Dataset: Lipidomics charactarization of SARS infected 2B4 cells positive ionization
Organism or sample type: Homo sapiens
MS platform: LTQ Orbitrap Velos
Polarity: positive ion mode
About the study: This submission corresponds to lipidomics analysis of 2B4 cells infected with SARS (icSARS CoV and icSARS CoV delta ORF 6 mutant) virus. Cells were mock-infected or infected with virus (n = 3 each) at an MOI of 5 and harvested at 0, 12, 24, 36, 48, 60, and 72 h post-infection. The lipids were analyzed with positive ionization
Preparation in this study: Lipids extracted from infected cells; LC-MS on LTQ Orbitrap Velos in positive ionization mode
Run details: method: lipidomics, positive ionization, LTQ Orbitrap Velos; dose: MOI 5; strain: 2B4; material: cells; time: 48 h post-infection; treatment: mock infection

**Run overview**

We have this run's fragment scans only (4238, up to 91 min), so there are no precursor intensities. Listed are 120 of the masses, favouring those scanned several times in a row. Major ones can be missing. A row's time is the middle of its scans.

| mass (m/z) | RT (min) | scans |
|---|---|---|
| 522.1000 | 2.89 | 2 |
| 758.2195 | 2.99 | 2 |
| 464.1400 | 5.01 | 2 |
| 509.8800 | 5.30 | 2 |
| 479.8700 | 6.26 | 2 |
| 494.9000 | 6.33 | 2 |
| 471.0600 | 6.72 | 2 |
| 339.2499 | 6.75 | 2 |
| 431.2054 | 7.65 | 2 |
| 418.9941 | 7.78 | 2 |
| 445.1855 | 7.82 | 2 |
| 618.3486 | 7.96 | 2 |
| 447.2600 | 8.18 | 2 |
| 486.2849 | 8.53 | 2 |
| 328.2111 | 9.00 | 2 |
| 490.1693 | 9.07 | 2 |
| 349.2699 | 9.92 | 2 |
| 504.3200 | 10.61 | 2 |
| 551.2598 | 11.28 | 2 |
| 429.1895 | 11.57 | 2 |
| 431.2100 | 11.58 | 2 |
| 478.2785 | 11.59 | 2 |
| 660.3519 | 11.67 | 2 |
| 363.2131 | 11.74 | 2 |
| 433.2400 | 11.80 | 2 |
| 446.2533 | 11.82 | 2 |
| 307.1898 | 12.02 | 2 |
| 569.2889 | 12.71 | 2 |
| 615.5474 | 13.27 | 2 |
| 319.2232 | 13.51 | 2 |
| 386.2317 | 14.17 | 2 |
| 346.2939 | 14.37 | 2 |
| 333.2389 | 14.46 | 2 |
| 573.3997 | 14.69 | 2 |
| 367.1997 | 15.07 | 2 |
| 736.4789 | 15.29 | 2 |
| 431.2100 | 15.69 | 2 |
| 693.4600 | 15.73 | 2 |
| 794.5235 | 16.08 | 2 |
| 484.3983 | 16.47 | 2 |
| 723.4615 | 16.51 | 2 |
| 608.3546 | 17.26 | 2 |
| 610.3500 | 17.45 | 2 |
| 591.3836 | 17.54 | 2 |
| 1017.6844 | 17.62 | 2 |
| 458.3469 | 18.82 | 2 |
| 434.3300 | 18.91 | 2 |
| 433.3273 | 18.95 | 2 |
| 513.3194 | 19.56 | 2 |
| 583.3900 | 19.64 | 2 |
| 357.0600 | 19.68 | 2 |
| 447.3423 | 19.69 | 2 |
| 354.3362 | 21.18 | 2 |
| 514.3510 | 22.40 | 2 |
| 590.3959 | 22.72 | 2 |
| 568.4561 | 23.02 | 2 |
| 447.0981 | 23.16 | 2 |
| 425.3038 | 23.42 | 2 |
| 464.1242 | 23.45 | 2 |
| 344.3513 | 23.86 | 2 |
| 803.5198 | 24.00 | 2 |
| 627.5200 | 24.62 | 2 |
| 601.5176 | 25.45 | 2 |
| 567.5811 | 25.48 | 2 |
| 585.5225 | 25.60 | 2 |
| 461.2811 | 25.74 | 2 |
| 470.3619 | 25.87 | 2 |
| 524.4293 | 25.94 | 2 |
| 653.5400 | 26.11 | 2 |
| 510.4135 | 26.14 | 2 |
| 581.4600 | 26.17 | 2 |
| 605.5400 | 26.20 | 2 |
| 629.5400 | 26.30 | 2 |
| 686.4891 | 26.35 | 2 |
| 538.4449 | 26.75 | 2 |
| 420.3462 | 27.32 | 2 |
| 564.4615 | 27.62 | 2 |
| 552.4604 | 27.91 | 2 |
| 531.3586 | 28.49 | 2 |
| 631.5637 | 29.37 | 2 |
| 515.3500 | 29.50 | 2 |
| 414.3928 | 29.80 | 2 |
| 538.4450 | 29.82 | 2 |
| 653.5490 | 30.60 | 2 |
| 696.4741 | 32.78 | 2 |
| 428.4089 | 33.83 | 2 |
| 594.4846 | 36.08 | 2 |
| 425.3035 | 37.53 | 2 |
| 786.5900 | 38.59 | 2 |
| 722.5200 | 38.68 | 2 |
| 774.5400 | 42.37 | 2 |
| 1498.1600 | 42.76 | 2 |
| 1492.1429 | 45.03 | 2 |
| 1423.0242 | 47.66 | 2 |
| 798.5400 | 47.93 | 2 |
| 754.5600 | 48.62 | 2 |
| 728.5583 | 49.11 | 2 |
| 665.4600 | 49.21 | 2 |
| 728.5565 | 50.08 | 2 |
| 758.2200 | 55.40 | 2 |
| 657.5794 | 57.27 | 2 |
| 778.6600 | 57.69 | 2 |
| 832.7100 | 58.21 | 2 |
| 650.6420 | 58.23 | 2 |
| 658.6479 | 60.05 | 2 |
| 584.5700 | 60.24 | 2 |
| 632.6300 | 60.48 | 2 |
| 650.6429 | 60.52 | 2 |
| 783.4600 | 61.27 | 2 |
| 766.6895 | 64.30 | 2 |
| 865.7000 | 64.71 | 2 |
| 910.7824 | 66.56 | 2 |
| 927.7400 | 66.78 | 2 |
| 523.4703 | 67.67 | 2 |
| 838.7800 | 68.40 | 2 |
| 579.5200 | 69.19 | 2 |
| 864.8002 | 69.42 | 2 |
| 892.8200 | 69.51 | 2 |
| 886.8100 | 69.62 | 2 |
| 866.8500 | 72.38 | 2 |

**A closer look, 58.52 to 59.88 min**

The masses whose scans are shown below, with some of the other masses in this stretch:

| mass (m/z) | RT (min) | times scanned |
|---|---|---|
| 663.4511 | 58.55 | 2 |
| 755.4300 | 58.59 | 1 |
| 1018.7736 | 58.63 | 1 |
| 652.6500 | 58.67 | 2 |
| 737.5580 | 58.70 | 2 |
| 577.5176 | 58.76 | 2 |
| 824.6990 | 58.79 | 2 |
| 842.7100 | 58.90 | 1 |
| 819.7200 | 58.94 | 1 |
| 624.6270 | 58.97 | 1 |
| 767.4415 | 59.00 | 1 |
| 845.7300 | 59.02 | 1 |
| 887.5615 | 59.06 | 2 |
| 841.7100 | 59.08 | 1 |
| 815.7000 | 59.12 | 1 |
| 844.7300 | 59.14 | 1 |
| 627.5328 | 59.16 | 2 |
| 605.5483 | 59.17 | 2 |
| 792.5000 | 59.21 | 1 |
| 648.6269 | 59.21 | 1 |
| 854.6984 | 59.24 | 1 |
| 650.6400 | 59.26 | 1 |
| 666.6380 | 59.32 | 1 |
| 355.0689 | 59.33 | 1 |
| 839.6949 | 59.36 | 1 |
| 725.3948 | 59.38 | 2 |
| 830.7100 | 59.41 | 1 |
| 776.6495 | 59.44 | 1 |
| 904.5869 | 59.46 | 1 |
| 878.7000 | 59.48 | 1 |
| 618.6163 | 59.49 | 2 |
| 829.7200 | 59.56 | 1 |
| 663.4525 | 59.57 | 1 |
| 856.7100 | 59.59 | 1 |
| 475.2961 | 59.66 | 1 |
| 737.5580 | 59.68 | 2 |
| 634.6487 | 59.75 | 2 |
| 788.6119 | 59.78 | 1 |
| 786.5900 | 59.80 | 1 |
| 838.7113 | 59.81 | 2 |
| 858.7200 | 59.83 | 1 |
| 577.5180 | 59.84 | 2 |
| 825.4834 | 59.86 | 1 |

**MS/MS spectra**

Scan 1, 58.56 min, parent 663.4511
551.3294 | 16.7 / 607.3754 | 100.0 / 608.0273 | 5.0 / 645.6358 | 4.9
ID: Ion formula C42H64O4P+; adduct and structure open. This scan alone may not settle the call. Much of the strong signal is not assigned to this ion.

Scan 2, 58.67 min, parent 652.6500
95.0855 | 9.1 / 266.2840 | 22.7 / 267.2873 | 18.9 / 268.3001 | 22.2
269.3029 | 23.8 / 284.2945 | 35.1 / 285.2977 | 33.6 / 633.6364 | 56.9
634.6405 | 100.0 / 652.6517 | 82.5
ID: Losses from the precursor: H2O to 634.6405. Low-mass fragments fit 95.0855 C7H11+.

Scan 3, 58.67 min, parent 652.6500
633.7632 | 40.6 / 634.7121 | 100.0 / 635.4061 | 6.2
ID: Best ion formula, uncertain: C42H84NO3+. What was isolated is the M+2 isotope of that ion.

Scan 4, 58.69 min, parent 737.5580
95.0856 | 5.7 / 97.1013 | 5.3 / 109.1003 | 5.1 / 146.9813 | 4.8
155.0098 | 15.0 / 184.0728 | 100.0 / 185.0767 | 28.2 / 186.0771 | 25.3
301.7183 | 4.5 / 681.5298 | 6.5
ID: Probably SM 37:5;O2, C42H77N2O6P, as [M+H]+.
Peak formulas, by exact mass: 95.0856 = C7H11+; 97.1013 = C7H13+; 109.1003 = C8H13+; 155.0098 = C3H8O5P+; 184.0728 = C5H15NO4P+; 681.5298 = C39H74N2O5P+ loss of C3H4O

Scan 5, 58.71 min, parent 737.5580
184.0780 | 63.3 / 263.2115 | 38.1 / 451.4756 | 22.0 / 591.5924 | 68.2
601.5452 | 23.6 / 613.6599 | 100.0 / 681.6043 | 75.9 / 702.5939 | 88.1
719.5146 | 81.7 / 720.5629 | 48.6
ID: Best ion formula, uncertain: C42H78N2O6P+. This scan alone may not settle the call.

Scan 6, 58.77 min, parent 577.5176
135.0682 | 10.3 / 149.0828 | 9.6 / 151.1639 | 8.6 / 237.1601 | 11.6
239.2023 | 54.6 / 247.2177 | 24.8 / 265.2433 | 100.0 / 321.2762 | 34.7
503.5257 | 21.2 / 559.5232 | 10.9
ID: Ion formula C37H69O4+; adduct and structure open. This scan alone may not settle the call.

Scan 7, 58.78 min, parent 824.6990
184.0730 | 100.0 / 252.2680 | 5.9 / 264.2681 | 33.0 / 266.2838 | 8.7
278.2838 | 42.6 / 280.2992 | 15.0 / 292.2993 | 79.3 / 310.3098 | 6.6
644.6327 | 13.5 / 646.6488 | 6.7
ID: Fragments are those of a hexosylceramide. Mass fits HexCer 43:2;O2, C49H93NO8, as [M+H]+.
Peak formulas, by exact mass: 252.2680 = C17H34N+; 264.2681 = C18H34N+; 266.2838 = C18H36N+; 278.2838 = C19H36N+; 280.2992 = C19H38N+; 292.2993 = C20H38N+; 310.3098 = C20H40NO+; 644.6327 = C43H82NO2+ loss of C6H12O6; 646.6488 = C43H84NO2+ loss of C6H10O6

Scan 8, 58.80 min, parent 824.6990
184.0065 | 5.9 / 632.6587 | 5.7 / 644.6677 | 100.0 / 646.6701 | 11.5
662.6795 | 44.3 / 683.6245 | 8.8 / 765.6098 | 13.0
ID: Probably HexCer 43:2;O2, C49H93NO8, as [M+H]+. This scan alone may not settle the call.
Peak formulas, by exact mass: 644.6677 = C44H86NO+ loss of C5H8O7; 662.6795 = C44H88NO2+ loss of C5H6O6

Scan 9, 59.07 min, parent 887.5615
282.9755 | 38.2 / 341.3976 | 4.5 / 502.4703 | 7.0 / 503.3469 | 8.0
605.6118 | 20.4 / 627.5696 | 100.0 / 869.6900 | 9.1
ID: Likely formula C47H83O13P ([M+H]+, ion C47H84O13P+). This scan alone may not settle the call.
Peak formulas, by exact mass: 503.3469 = C27H52O6P+; 627.5696 = C42H75O3+

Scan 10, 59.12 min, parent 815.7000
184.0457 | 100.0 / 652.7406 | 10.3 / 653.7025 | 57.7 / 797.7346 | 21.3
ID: Best ion formula, uncertain: C47H96N2O6P+. This scan alone may not settle the call. Much of the strong signal is not assigned to this ion.

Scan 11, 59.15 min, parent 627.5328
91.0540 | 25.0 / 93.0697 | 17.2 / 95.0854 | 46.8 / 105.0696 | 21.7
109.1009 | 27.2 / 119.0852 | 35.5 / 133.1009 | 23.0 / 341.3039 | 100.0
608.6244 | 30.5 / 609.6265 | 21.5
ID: Likely formula C41H72O5 ([M+H-H2O]+, ion C41H71O4+). Class: Glycerolipids.
Peak formulas, by exact mass: 91.0540 = C7H7+; 93.0697 = C7H9+; 95.0854 = C7H11+; 105.0696 = C8H9+; 109.1009 = C8H13+; 119.0852 = C9H11+; 133.1009 = C10H13+; 341.3039 = C21H41O3+

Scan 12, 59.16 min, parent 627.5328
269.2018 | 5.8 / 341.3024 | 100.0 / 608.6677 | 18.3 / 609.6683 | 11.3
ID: Best ion formula, uncertain: C41H71O4+. This scan alone may not settle the call.

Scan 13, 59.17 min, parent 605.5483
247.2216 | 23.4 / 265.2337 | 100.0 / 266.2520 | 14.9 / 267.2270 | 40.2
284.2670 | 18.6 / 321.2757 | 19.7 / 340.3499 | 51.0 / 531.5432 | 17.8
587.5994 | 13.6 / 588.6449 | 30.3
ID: Ion formula C39H73O4+; adduct and structure open. This scan alone may not settle the call. Much of the strong signal is not assigned to this ion.

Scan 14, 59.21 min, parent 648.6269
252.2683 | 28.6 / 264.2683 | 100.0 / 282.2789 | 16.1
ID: Level 3: Cer 18:1;O2/24:1 | C42H81NO3 | [M+H]+.
Peak formulas, by exact mass: 252.2683 = C17H34N+; 264.2683 = C18H34N+; 282.2789 = C18H36NO+

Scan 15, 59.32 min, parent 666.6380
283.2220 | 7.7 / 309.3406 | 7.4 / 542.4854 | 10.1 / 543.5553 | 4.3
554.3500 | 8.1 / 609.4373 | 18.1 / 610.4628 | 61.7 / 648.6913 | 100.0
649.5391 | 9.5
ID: Best ion formula, uncertain: C42H84NO4+. Much of the strong signal is not assigned to this ion.

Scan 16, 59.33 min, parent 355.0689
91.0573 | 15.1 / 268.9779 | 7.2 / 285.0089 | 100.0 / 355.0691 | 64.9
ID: Likely siloxane background ion.

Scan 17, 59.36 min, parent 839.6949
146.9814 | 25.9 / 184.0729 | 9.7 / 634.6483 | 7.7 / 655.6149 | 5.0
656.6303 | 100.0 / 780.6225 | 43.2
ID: Likely formula C47H97N2O6P ([M+Na]+, ion C47H97N2NaO6P+). Class: Sphingolipids.
Peak formulas, by exact mass: 146.9814 = C2H5NaO4P+; 634.6483 = C42H84NO2+; 780.6225 = C44H88NNaO6P+ loss of C3H9N

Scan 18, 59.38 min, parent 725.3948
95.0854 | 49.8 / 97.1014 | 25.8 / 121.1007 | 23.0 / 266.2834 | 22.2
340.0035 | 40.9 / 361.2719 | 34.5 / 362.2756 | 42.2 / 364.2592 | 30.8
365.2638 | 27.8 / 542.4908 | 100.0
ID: Low-mass fragments fit 121.1007 C9H13+, 97.1014 C7H13+, 95.0854 C7H11+.

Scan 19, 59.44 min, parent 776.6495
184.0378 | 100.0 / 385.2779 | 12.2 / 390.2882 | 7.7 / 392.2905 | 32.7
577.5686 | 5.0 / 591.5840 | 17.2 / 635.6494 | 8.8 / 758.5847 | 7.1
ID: Best ion formula, uncertain: C44H91NO7P+. This scan alone may not settle the call.

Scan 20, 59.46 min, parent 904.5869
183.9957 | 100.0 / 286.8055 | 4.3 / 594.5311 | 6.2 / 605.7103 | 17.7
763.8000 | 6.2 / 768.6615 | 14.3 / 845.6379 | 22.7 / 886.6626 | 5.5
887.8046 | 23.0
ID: Best ion formula, uncertain: C47H87NO13P+. This scan alone may not settle the call.

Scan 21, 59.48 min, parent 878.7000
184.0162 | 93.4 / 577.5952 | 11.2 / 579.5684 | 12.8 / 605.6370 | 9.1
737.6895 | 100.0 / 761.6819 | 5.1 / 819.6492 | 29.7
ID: Best ion formula, uncertain: C52H97NO7P+. This scan alone may not settle the call.
Peak formulas, by exact mass: 184.0162 = C7H7NO3P+; 579.5684 = C38H75O3+; 737.6895 = C47H94O3P+ loss of C5H3NO4; 819.6492 = C49H90NO6P+•

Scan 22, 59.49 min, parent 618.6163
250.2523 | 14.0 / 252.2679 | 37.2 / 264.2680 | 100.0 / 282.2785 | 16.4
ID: [M+H-H2O]+ of Cer 18:1;O2/23:0, C41H81NO3 (rule-based lipid annotation).
Peak formulas, by exact mass: 250.2523 = C17H32N+; 252.2679 = C17H34N+; 264.2680 = C18H34N+; 282.2785 = C18H36NO+

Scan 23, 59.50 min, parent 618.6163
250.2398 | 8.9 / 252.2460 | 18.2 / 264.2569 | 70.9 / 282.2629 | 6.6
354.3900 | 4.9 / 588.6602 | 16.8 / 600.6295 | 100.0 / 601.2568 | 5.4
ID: Ion formula C41H80NO2+; adduct and structure open. This scan alone may not settle the call. Much of the strong signal is not assigned to this ion.

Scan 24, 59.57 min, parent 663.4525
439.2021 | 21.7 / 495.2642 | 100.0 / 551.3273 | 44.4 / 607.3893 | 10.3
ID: [M+H]+ of Tris(2,4-di-tert-butylphenyl)phosphate (C42H63O4P); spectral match. CC(C)(C)c1ccc(OP(=O)(Oc2ccc(C(C)(C)C)cc2C(C)(C)C)Oc2ccc(C(C)(C)C)cc2C(C)(C)C)c(C(C)(C)C)c1. Belongs to Organic acids and derivatives > Organic phosphoric acids and derivatives.
Peak formulas, by exact mass: 439.2021 = C26H32O4P+; 495.2642 = C30H40O4P+ loss of C12H24; 551.3273 = C34H48O4P+ loss of C8H16; 607.3893 = C38H56O4P+ loss of C4H8

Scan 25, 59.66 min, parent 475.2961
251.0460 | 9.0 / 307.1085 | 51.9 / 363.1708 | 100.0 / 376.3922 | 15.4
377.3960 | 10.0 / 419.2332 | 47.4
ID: Likely formula C28H43O4P ([M+H]+, ion C28H44O4P+). Class: Organic phosphoric acids and derivatives.
Peak formulas, by exact mass: 251.0460 = C12H12O4P+; 307.1085 = C16H20O4P+ loss of C12H24; 363.1708 = C20H28O4P+ loss of C8H16; 419.2332 = C24H36O4P+ loss of C4H8
Chance of each structure for C28H43O4P [M+H]+: 35% bis(2,4-ditert-butylphenyl) hydrogen phosphate, CC(C)(C)c1ccc(OP(=O)(O)Oc2ccc(C(C)(C)C)cc2C(C)(C)C)c(C(C)(C)C)c1; 65% something else

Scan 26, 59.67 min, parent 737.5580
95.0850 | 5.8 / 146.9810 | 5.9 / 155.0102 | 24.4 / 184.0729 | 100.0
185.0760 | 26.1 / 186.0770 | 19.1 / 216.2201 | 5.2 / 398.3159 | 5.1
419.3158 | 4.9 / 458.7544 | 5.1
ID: Probably SM 37:5;O2, C42H77N2O6P, as [M+H]+.
Peak formulas, by exact mass: 95.0850 = C7H11+; 155.0102 = C3H8O5P+; 184.0729 = C5H15NO4P+

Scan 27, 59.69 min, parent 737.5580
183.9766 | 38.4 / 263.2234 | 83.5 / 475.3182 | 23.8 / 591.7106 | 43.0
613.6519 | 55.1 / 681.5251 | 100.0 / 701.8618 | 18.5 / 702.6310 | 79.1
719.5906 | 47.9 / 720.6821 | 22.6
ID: Best ion formula, uncertain: C42H78N2O6P+. This scan alone may not settle the call.

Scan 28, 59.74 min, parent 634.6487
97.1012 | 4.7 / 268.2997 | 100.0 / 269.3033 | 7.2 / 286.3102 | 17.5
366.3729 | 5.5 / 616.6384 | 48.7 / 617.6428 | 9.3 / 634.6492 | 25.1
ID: Ion formula C42H84NO2+; adduct and structure open.
Peak formulas, by exact mass: 97.1012 = C7H13+; 268.2997 = C18H38N+; 286.3102 = C18H40NO+; 366.3729 = C24H48NO+; 616.6384 = C42H82NO+ loss of H2O; 634.6492 = C42H84NO2+ (precursor)

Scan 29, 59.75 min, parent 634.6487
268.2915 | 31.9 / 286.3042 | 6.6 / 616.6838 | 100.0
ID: Ion formula C42H84NO2+; adduct and structure open. This scan alone may not settle the call. Much of the strong signal is not assigned to this ion.

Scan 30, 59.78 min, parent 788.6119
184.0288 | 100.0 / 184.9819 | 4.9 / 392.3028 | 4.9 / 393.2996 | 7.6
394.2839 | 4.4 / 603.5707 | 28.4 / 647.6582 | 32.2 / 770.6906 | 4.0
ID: Best ion formula, uncertain: C44H87NO8P+. This scan alone may not settle the call.
Peak formulas, by exact mass: 184.0288 = C8H9O3P+•; 393.2996 = C24H41O4+; 603.5707 = C40H75O3+ loss of C4H12NO5P

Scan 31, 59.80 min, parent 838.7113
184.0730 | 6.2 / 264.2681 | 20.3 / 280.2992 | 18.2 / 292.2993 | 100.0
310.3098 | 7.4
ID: Likely formula C50H95NO8 ([M+H]+, ion C50H96NO8+). Class: Sphingolipids.
Peak formulas, by exact mass: 264.2681 = C18H34N+; 280.2992 = C19H38N+; 292.2993 = C20H38N+; 310.3098 = C20H40NO+

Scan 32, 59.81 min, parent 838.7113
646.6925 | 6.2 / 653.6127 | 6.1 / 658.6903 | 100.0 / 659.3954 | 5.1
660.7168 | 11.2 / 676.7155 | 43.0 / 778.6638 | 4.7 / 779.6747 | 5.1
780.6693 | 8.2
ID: Ion formula C50H96NO8+; adduct and structure open. This scan alone may not settle the call.

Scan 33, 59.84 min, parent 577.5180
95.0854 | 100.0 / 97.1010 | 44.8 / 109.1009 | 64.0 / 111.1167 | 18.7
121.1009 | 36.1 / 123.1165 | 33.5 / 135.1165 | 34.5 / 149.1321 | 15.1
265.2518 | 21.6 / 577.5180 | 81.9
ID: Ion formula C37H69O4+; adduct and structure open. Class: Glycerolipids.
Peak formulas, by exact mass: 95.0854 = C7H11+; 97.1010 = C7H13+; 109.1009 = C8H13+; 111.1167 = C8H15+; 121.1009 = C9H13+; 123.1165 = C9H15+; 135.1165 = C10H15+; 149.1321 = C11H17+; 265.2518 = C18H33O+; 577.5180 = C37H69O4+ (precursor)

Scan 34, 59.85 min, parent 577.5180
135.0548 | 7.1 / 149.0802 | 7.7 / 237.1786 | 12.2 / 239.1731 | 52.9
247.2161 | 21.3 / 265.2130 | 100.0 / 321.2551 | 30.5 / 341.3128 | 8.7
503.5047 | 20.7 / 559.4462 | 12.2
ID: Best ion formula, uncertain: C37H69O4+. This scan alone may not settle the call. Much of the strong signal is not assigned to this ion.

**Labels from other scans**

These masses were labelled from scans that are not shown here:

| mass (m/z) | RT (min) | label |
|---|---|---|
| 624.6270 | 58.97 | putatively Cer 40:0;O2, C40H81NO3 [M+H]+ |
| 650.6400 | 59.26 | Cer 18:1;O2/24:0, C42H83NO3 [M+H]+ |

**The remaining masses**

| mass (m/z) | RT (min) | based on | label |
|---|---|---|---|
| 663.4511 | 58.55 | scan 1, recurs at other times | probably C42H64O4P+ (the spectrum may be mixed) (perhaps background, or a peak's tail) |
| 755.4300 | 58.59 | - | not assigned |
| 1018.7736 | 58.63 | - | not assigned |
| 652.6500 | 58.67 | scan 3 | perhaps an isotope peak of C42H84NO3+ |
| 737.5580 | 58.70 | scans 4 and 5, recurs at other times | likely SM 37:5;O2, C42H77N2O6P [M+H]+ (perhaps background, or a peak's tail) |
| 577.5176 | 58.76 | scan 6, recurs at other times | probably C37H69O4+ (perhaps background, or a peak's tail) |
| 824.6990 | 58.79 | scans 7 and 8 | HexCer 43:2;O2, C49H93NO8 [M+H]+ |
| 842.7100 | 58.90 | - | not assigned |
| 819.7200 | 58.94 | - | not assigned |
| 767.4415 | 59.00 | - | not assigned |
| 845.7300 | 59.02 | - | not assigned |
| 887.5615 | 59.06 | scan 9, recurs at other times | probably C47H83O13P [M+H]+ (perhaps background, or a peak's tail) |
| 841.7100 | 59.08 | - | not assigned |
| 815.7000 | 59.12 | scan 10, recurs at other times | tentatively C47H96N2O6P+ (the spectrum may be mixed) (perhaps background, or a peak's tail) |
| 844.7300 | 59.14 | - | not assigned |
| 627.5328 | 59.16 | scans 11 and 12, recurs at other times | probably C41H72O5 [M+H-H2O]+ (perhaps background, or a peak's tail) |
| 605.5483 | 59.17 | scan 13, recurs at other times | probably C39H73O4+ (the spectrum may be mixed) (perhaps background, or a peak's tail) |
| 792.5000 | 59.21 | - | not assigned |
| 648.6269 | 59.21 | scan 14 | Cer 18:1;O2/24:1, C42H81NO3 [M+H]+ |
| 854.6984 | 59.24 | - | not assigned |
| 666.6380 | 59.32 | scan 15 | tentatively C42H84NO4+ (the spectrum may be mixed) |
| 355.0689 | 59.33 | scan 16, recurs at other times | probably a siloxane background ion (perhaps background, or a peak's tail) |
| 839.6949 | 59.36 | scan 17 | probably C47H97N2O6P [M+Na]+ |
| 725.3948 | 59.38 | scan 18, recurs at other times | not assigned (perhaps background, or a peak's tail) |
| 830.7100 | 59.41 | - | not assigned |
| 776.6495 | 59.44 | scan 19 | tentatively C44H91NO7P+ |
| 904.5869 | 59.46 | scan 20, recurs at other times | tentatively C47H87NO13P+ (perhaps background, or a peak's tail) |
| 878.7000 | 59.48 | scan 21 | tentatively C52H97NO7P+ |
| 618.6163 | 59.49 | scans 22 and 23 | Cer 18:1;O2/23:0, C41H81NO3 [M+H-H2O]+ |
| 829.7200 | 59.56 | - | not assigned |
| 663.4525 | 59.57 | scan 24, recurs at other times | putatively Tris(2,4-di-tert-butylphenyl)phosphate, C42H63O4P [M+H]+, usually a lab contaminant (perhaps background, or a peak's tail) |
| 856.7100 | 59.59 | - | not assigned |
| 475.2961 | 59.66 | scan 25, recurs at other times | probably C28H43O4P [M+H]+ (perhaps background, or a peak's tail) |
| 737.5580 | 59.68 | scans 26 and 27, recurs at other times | likely SM 37:5;O2, C42H77N2O6P [M+H]+ (perhaps background, or a peak's tail) |
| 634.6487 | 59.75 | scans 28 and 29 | C42H84NO2+ |
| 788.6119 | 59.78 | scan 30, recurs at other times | tentatively C44H87NO8P+ (perhaps background, or a peak's tail) |
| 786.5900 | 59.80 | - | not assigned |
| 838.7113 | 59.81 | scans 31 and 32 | probably C50H95NO8 [M+H]+ |
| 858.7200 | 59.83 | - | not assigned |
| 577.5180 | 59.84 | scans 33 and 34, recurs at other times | C37H69O4+ (perhaps background, or a peak's tail) |
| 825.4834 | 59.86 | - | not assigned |